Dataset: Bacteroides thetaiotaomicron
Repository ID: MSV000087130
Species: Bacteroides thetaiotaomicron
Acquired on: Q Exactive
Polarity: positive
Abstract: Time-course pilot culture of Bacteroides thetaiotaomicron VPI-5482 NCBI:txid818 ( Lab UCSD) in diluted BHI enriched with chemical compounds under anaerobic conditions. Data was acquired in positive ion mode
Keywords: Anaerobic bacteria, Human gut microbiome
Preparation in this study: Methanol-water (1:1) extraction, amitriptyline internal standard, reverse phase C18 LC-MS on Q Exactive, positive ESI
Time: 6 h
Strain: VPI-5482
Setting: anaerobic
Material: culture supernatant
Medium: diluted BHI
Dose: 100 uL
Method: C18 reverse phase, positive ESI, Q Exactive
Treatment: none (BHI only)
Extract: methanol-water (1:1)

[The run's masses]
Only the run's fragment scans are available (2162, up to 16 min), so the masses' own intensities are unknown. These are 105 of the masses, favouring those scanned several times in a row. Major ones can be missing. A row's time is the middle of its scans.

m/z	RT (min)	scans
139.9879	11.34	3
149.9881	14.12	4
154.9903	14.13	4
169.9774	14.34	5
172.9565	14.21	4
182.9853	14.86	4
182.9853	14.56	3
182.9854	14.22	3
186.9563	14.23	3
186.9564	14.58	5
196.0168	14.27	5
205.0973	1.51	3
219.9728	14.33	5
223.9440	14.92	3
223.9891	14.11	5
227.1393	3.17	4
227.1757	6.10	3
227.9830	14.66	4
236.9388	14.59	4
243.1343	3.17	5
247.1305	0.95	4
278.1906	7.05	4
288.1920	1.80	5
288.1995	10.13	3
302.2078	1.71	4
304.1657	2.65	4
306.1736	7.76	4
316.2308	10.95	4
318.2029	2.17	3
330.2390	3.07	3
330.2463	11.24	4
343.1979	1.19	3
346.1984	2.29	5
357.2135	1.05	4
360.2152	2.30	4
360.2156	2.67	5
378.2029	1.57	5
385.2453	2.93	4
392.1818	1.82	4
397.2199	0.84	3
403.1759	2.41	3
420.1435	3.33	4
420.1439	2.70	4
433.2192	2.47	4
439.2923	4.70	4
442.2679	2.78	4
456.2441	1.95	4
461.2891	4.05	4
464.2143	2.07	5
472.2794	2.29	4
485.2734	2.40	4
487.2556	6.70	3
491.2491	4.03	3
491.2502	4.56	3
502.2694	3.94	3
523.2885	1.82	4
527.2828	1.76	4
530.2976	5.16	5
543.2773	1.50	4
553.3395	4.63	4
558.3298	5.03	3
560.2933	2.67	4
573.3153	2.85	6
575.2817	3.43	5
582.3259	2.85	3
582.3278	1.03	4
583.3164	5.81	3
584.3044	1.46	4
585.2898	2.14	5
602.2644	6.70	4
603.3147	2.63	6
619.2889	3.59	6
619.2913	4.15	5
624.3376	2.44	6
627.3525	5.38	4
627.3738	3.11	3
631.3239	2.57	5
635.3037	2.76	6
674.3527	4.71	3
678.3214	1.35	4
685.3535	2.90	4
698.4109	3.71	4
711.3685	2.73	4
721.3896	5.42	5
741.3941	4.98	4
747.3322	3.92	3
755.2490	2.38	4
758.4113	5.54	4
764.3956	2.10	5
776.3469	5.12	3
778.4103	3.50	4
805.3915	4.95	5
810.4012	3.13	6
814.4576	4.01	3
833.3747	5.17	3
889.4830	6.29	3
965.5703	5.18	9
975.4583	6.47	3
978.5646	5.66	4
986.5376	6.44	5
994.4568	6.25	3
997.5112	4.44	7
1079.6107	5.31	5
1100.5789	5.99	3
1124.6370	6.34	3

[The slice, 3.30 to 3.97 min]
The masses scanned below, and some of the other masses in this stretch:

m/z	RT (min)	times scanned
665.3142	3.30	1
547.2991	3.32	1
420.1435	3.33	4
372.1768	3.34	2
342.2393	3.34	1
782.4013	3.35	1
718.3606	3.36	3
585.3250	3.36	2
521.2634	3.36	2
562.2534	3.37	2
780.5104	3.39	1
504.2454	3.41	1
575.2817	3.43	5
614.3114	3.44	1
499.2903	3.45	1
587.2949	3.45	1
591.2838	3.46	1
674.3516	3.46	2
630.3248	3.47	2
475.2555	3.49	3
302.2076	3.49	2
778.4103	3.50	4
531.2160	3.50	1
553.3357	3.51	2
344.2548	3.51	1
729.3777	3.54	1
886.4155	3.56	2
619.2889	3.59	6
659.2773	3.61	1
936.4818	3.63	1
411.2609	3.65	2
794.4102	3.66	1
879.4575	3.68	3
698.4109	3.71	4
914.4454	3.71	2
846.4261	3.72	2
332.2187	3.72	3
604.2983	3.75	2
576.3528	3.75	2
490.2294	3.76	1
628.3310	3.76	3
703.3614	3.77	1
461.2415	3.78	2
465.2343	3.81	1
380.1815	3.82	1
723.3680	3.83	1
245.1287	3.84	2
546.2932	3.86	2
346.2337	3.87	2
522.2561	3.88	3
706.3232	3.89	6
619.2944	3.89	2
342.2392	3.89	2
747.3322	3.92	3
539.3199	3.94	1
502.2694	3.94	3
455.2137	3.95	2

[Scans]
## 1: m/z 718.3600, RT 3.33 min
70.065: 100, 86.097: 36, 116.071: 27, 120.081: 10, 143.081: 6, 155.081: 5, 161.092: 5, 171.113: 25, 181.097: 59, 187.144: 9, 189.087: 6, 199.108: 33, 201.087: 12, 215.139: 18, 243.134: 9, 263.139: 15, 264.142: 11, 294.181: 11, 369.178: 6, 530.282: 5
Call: Ion C30H52N7O13+, likely [M+H]+ of C30H51N7O13; structure open.
Assigned peaks:
  70.065 = C4H8N+
  86.097 = C5H12N+
  116.071 = C5H10NO2+
  120.081 = C8H10N+
  143.081 = C6H11N2O2+
  155.081 = C7H11N2O2+
  161.092 = C6H13N2O3+
  171.113 = C8H15N2O2+
  181.097 = C9H13N2O2+
  187.144 = C9H19N2O2+
  189.087 = C7H13N2O4+
  199.108 = C9H15N2O3+
  201.087 = C8H13N2O4+
  215.139 = C10H19N2O3+
  243.134 = C11H19N2O4+
  263.139 = C14H19N2O3+
  264.142 = C7H18N7O4+
  294.181 = C15H24N3O3+
  369.178 = C16H25N4O6+

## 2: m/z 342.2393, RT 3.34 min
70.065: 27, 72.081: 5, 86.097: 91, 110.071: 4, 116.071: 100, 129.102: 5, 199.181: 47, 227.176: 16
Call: [M+H]+ of C17H31N3O4; a weak lead is Ile-Ile-Pro, CCC(C)C(N)C(=O)NC(C(=O)N1CCCC1C(=O)O)C(C)CC or something close to it. Class: Carboxylic acids and derivatives.
Candidates for C17H31N3O4 [M+H]+, with the chance of each:
  25% Ile-Ile-Pro, CCC(C)C(N)C(=O)NC(C(=O)N1CCCC1C(=O)O)C(C)CC
  8% Ile-Leu-Pro, CCC(C)C(N)C(=O)NC(CC(C)C)C(=O)N1CCCC1C(=O)O
  5% Leu-Ile-Pro, CCC(C)C(NC(=O)C(N)CC(C)C)C(=O)N1CCCC1C(=O)O
  5% Leu-Leu-Pro, CC(C)CC(N)C(=O)NC(CC(C)C)C(=O)N1CCCC1C(=O)O
  57% other
Assigned peaks:
  70.065 = C4H8N+
  72.081 = C4H10N+
  86.097 = C5H12N+
  110.071 = C5H8N3+
  116.071 = C5H10NO2+
  129.102 = C6H13N2O+
  199.181 = C11H23N2O+ (loss of C6H9NO3)
  227.176 = C12H23N2O2+ (loss of C5H9NO2)

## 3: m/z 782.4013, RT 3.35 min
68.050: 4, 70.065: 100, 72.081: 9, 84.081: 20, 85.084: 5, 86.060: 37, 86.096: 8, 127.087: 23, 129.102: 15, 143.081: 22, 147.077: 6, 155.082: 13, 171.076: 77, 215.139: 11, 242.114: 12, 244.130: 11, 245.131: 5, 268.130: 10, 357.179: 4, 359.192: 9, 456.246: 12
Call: Small ions: 171.076 C7H11N2O3+, 155.082 C7H11N2O2+, 143.081 C6H11N2O2+, 129.102 C6H13N2O+, 127.087 C6H11N2O+, 86.096 C5H12N+, 86.060 C4H8NO+, 84.081 C5H10N+, 72.081 C4H10N+, 70.065 C4H8N+.

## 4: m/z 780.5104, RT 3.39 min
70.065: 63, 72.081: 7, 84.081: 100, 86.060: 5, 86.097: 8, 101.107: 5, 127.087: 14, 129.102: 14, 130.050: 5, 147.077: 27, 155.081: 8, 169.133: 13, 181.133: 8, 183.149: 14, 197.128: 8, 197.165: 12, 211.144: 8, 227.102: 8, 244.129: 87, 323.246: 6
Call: Small ions: 169.133 C9H17N2O+, 155.081 C7H11N2O2+, 147.077 C5H11N2O3+, 130.050 C5H8NO3+, 129.102 C6H13N2O+, 127.087 C6H11N2O+, 86.097 C5H12N+, 86.060 C4H8NO+, 84.081 C5H10N+, 72.081 C4H10N+, 70.065 C4H8N+.

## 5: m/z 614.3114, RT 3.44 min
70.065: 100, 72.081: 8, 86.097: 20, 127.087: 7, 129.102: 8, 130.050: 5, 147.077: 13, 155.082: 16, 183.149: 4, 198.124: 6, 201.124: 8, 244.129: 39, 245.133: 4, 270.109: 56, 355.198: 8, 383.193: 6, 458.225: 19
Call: Small ions: 155.082 C7H11N2O2+, 147.077 C5H11N2O3+, 129.102 C6H13N2O+, 127.087 C6H11N2O+, 86.097 C5H12N+, 72.081 C4H10N+, 70.065 C4H8N+.

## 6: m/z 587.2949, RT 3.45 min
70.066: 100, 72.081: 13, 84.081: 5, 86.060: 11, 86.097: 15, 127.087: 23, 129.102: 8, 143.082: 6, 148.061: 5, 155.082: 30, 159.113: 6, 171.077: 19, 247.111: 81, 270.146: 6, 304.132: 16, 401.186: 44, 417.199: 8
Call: Small ions: 171.077 C7H11N2O3+, 159.113 C7H15N2O2+, 155.082 C7H11N2O2+, 143.082 C6H11N2O2+, 129.102 C6H13N2O+, 127.087 C6H11N2O+, 86.097 C5H12N+, 86.060 C4H8NO+, 84.081 C5H10N+, 72.081 C4H10N+, 70.066 C4H8N+.

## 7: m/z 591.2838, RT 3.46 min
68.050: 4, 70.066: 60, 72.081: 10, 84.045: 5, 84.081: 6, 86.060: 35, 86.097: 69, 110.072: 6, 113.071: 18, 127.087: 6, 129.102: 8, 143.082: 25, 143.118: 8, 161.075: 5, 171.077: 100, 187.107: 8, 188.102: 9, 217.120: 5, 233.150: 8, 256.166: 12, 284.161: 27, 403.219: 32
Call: Small ions: 171.077 C7H11N2O3+, 143.118 C7H15N2O+, 143.082 C6H11N2O2+, 129.102 C6H13N2O+, 127.087 C6H11N2O+, 113.071 C5H9N2O+, 110.072 C5H8N3+, 86.097 C5H12N+, 86.060 C4H8NO+, 84.081 C5H10N+, 84.045 C4H6NO+, 72.081 C4H10N+, 70.066 C4H8N+.

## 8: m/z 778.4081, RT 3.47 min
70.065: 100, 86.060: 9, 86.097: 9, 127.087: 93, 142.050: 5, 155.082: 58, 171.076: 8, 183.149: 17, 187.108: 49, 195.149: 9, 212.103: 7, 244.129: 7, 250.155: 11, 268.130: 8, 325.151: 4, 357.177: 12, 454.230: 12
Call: Ion C35H56N9O11+, likely [M+H]+ of C35H55N9O11; structure open. Class: Polypeptides.
Candidates for C35H55N9O11 [M+H]+, with the chance of each:
  11% CC(C)CC(NC(=O)C1CCCN1C(=O)CN)C(=O)NCC(=O)N1CCCC1C(=O)N1CC(O)CC1C(=O)NCC(=O)N1CCCC1C(=O)NC(C)C(=O)O (in silico)
  89% other
Assigned peaks:
  70.065 = C4H8N+
  86.060 = C4H8NO+
  86.097 = C5H12N+
  127.087 = C6H11N2O+
  142.050 = C6H8NO3+
  155.082 = C7H11N2O2+
  171.076 = C7H11N2O3+
  183.149 = C10H19N2O+
  187.108 = C8H15N2O3+
  195.149 = C11H19N2O+
  212.103 = C9H14N3O3+
  244.129 = C10H18N3O4+
  250.155 = C13H20N3O2+

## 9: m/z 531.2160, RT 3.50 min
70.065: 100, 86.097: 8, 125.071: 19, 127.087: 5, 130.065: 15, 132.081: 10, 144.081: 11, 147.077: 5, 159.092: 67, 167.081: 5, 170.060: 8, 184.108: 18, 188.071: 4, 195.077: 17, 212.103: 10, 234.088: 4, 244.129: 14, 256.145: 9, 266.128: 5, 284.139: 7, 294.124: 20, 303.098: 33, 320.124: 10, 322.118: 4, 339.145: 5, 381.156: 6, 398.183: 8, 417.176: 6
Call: Small ions: 159.092 C10H11N2+, 144.081 C10H10N+, 132.081 C9H10N+, 130.065 C9H8N+, 125.071 C6H9N2O+, 86.097 C5H12N+, 70.065 C4H8N+. Formula candidates: C19H31N8O10+, score 0.16.

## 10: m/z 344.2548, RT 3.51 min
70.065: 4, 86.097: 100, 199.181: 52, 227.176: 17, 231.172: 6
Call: Ion C17H34N3O4+, likely [M+H]+ of C17H33N3O4; structure open.
Candidates for C17H33N3O4 [M+H]+, with the chance of each:
  18% Ile-Ile-Val, CCC(C)C(N)C(=O)NC(C(=O)NC(C(=O)O)C(C)C)C(C)CC
  7% Leu-Ile-Val, CCC(C)C(NC(=O)C(N)CC(C)C)C(=O)NC(C(=O)O)C(C)C
  7% Ile-Leu-Val, CCC(C)C(N)C(=O)NC(CC(C)C)C(=O)NC(C(=O)O)C(C)C
  5% Leu-Leu-Val, CC(C)CC(N)C(=O)NC(CC(C)C)C(=O)NC(C(=O)O)C(C)C
  63% other
Assigned peaks:
  70.065 = C4H8N+
  86.097 = C5H12N+
  199.181 = C11H23N2O+ (loss of C6H11NO3)
  227.176 = C12H23N2O2+ (loss of C5H11NO2)

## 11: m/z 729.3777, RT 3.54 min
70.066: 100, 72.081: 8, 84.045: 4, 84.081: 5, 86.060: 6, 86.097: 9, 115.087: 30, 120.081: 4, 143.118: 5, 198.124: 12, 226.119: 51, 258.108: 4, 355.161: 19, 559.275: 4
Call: Small ions: 143.118 C7H15N2O+, 115.087 C5H11N2O+, 86.097 C5H12N+, 86.060 C4H8NO+, 84.081 C5H10N+, 72.081 C4H10N+, 70.066 C4H8N+. Formula candidates: C30H57N4O16+, score 0.24.

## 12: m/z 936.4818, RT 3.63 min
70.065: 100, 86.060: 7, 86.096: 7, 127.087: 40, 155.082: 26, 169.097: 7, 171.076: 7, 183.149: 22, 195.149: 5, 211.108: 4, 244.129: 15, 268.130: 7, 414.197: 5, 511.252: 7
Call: Small ions: 171.076 C7H11N2O3+, 169.097 C8H13N2O2+, 155.082 C7H11N2O2+, 127.087 C6H11N2O+, 86.096 C5H12N+, 86.060 C4H8NO+, 70.065 C4H8N+.

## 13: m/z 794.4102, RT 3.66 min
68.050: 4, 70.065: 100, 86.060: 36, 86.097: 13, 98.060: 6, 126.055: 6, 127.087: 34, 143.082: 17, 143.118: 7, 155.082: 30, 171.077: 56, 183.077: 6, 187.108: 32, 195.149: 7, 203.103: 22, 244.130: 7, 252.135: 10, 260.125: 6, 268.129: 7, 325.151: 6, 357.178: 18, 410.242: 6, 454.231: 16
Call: Small ions: 171.077 C7H11N2O3+, 155.082 C7H11N2O2+, 143.118 C7H15N2O+, 143.082 C6H11N2O2+, 127.087 C6H11N2O+, 126.055 C6H8NO2+, 98.060 C5H8NO+, 86.097 C5H12N+, 86.060 C4H8NO+, 70.065 C4H8N+.

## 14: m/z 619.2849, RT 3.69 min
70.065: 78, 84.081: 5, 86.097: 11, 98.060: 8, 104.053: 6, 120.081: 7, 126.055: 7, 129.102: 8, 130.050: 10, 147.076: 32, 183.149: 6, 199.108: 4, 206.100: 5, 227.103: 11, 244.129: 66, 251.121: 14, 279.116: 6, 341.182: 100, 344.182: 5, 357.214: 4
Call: Small ions: 147.076 C5H11N2O3+, 130.050 C5H8NO3+, 129.102 C6H13N2O+, 126.055 C6H8NO2+, 120.081 C8H10N+, 98.060 C5H8NO+, 86.097 C5H12N+, 70.065 C4H8N+.

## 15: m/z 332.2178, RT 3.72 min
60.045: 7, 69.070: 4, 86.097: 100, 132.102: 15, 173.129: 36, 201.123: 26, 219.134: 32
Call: Ion C15H30N3O5+, likely [M+H]+ of C15H29N3O5; structure open.
Candidates for C15H29N3O5 [M+H]+, with the chance of each:
  11% Ile-Ser-Ile, CCC(C)C(N)C(=O)NC(CO)C(=O)NC(C(=O)O)C(C)CC
  6% Leu-Ser-Leu, CC(C)CC(N)C(=O)NC(CO)C(=O)NC(CC(C)C)C(=O)O
  4% Ile-Ser-Leu, CCC(C)C(N)C(=O)NC(CO)C(=O)NC(CC(C)C)C(=O)O
  4% Leu-Ser-Ile, CCC(C)C(NC(=O)C(CO)NC(=O)C(N)CC(C)C)C(=O)O
  75% other
Assigned peaks:
  60.045 = C2H6NO+
  69.070 = C5H9+
  86.097 = C5H12N+
  132.102 = C6H14NO2+
  173.129 = C8H17N2O2+ (loss of C7H13NO3)
  201.123 = C9H17N2O3+ (loss of C6H13NO2)
  219.134 = C9H19N2O4+ (loss of C6H11NO)

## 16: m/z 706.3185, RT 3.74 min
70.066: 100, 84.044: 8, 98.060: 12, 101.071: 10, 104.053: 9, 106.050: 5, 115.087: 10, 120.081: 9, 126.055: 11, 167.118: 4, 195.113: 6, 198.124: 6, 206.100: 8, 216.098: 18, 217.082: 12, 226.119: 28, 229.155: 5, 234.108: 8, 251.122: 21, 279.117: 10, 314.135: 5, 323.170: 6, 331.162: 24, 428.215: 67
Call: Small ions: 126.055 C6H8NO2+, 120.081 C8H10N+, 115.087 C5H11N2O+, 106.050 C3H8NO3+, 101.071 C4H9N2O+, 98.060 C5H8NO+, 84.044 C4H6NO+, 70.066 C4H8N+.

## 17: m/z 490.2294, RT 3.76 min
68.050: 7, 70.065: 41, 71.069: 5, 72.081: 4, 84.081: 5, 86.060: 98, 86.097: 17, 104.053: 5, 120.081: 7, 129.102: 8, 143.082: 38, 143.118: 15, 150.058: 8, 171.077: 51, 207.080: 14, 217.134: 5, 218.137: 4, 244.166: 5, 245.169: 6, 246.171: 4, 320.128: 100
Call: Best ion formula, uncertain: C22H36NO11+. The call may need more than this one scan. Some main peaks are unassigned, so the spectrum may be mixed.

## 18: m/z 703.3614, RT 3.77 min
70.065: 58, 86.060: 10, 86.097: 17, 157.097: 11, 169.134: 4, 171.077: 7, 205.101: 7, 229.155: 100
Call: Best ion formula, uncertain: C32H52N6NaO10+. This ion alone may not settle the call.
Assigned peaks:
  70.065 = C4H8N+
  86.060 = C4H8NO+
  86.097 = C5H12N+
  157.097 = C7H13N2O2+
  169.134 = C9H17N2O+
  171.077 = C7H11N2O3+
  205.101 = C16H13+
  229.155 = C11H21N2O3+

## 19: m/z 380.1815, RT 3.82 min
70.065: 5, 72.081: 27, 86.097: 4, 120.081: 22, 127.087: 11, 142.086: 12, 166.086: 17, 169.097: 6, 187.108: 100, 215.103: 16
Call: [M+H]+ of C18H25N3O6; a weak lead is Asp-Val-Phe, CC(C)C(NC(=O)C(N)CC(=O)O)C(=O)NC(Cc1ccccc1)C(=O)O or something close to it. Class: Polypeptides.
Assigned peaks:
  70.065 = C4H8N+
  72.081 = C4H10N+
  86.097 = C5H12N+
  120.081 = C8H10N+
  127.087 = C6H11N2O+
  142.086 = C7H12NO2+
  166.086 = C9H12NO2+
  169.097 = C8H13N2O2+
  187.108 = C8H15N2O3+ (loss of C10H11NO3)
  215.103 = C9H15N2O4+ (loss of C9H11NO2)

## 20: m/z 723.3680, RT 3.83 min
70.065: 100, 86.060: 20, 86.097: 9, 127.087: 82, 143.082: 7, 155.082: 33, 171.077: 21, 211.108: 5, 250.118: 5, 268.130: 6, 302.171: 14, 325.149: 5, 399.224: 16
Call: Small ions: 171.077 C7H11N2O3+, 155.082 C7H11N2O2+, 143.082 C6H11N2O2+, 127.087 C6H11N2O+, 86.097 C5H12N+, 86.060 C4H8NO+, 70.065 C4H8N+.

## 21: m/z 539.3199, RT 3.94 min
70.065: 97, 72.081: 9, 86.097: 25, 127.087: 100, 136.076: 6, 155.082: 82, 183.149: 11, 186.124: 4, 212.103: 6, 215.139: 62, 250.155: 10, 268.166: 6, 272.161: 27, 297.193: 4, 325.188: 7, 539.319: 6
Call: [M+H]+ of C25H42N6O7; a weak lead is CCC(C)C(NC(=O)C1CCCN1C(=O)CN)C(=O)NCC(=O)N1CCCC1C(=O)NC(C(=O)O)C(C)C or something close to it. Class: Polypeptides.
Candidates for C25H42N6O7 [M+H]+, with the chance of each:
  33% CCC(C)C(NC(=O)C1CCCN1C(=O)CN)C(=O)NCC(=O)N1CCCC1C(=O)NC(C(=O)O)C(C)C
  5% CC(C)CC(NC(=O)C1CCCN1C(=O)CN)C(=O)NCC(=O)N1CCCC1C(=O)NC(C(=O)O)C(C)C (in silico)
  62% other
Assigned peaks:
  70.065 = C4H8N+
  72.081 = C4H10N+
  86.097 = C5H12N+
  127.087 = C6H11N2O+
  136.076 = C8H10NO+
  155.082 = C7H11N2O2+
  183.149 = C10H19N2O+
  186.124 = C8H16N3O2+
  212.103 = C9H14N3O3+
  215.139 = C10H19N2O3+
  250.155 = C13H20N3O2+
  268.166 = C13H22N3O3+
  272.161 = C12H22N3O4+
  297.193 = C14H25N4O3+
  325.188 = C15H25N4O4+
  539.319 = C25H43N6O7+ (precursor)

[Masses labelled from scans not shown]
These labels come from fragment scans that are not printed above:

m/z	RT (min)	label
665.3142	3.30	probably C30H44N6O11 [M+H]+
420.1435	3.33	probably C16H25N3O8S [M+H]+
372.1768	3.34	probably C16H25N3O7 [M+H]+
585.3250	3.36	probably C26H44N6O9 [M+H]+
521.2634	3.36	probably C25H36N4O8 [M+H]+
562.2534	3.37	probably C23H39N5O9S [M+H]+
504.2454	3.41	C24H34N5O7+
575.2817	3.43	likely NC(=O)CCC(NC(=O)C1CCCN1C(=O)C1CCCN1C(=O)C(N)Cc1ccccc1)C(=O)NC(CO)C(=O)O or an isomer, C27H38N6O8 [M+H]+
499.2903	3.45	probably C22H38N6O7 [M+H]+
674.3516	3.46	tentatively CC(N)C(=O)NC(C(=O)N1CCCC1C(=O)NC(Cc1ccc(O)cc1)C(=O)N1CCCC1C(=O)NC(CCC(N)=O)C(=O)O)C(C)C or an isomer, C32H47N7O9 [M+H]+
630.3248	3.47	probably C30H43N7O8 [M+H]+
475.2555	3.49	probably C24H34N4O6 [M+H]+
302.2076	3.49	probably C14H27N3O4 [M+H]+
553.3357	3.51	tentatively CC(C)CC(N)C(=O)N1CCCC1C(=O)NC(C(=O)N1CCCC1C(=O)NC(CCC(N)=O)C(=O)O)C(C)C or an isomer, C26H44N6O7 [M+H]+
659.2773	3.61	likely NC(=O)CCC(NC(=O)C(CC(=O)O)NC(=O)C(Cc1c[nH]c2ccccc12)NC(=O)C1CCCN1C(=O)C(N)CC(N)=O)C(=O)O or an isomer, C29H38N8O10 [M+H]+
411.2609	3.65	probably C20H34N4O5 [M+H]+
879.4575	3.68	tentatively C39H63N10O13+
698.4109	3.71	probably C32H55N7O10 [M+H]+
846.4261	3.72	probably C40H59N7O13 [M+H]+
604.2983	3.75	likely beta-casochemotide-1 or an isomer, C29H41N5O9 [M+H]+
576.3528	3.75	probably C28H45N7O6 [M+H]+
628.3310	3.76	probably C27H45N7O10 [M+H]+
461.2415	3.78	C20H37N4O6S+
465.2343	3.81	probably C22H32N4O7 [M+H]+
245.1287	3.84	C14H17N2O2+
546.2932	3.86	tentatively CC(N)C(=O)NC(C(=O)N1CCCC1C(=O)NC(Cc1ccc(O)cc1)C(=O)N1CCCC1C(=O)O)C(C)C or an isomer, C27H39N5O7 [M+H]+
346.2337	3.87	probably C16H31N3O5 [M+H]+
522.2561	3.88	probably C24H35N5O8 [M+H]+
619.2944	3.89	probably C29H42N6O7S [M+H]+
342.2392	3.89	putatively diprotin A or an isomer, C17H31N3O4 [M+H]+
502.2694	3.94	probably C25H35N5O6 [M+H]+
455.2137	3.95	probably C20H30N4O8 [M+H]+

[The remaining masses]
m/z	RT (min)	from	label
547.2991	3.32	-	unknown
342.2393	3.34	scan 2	tentatively Ile-Ile-Pro or an isomer, C17H31N3O4 [M+H]+
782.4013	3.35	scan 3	unknown
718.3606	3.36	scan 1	probably C30H51N7O13 [M+H]+
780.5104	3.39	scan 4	unknown
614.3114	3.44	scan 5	unknown
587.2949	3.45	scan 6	unknown
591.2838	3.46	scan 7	unknown
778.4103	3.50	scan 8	probably C35H55N9O11 [M+H]+
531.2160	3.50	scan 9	unknown
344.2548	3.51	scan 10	probably C17H33N3O4 [M+H]+
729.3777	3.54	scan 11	unknown
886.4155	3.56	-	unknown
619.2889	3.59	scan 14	unknown
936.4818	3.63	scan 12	unknown
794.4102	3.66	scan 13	unknown
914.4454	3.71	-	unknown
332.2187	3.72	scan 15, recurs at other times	probably C15H29N3O5 [M+H]+ (perhaps background, or a peak's tail)
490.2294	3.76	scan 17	tentatively C22H36NO11+ (the spectrum may be mixed)
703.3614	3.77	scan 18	tentatively C32H52N6NaO10+
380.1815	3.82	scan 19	tentatively Asp-Val-Phe or an isomer, C18H25N3O6 [M+H]+
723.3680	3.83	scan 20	unknown
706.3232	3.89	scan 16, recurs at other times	unknown (perhaps background, or a peak's tail)
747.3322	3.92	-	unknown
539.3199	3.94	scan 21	tentatively CCC(C)C(NC(=O)C1CCCN1C(=O)CN)C(=O)NCC(=O)N1CCCC1C(=O)NC(C(=O)O)C(C)C or an isomer, C25H42N6O7 [M+H]+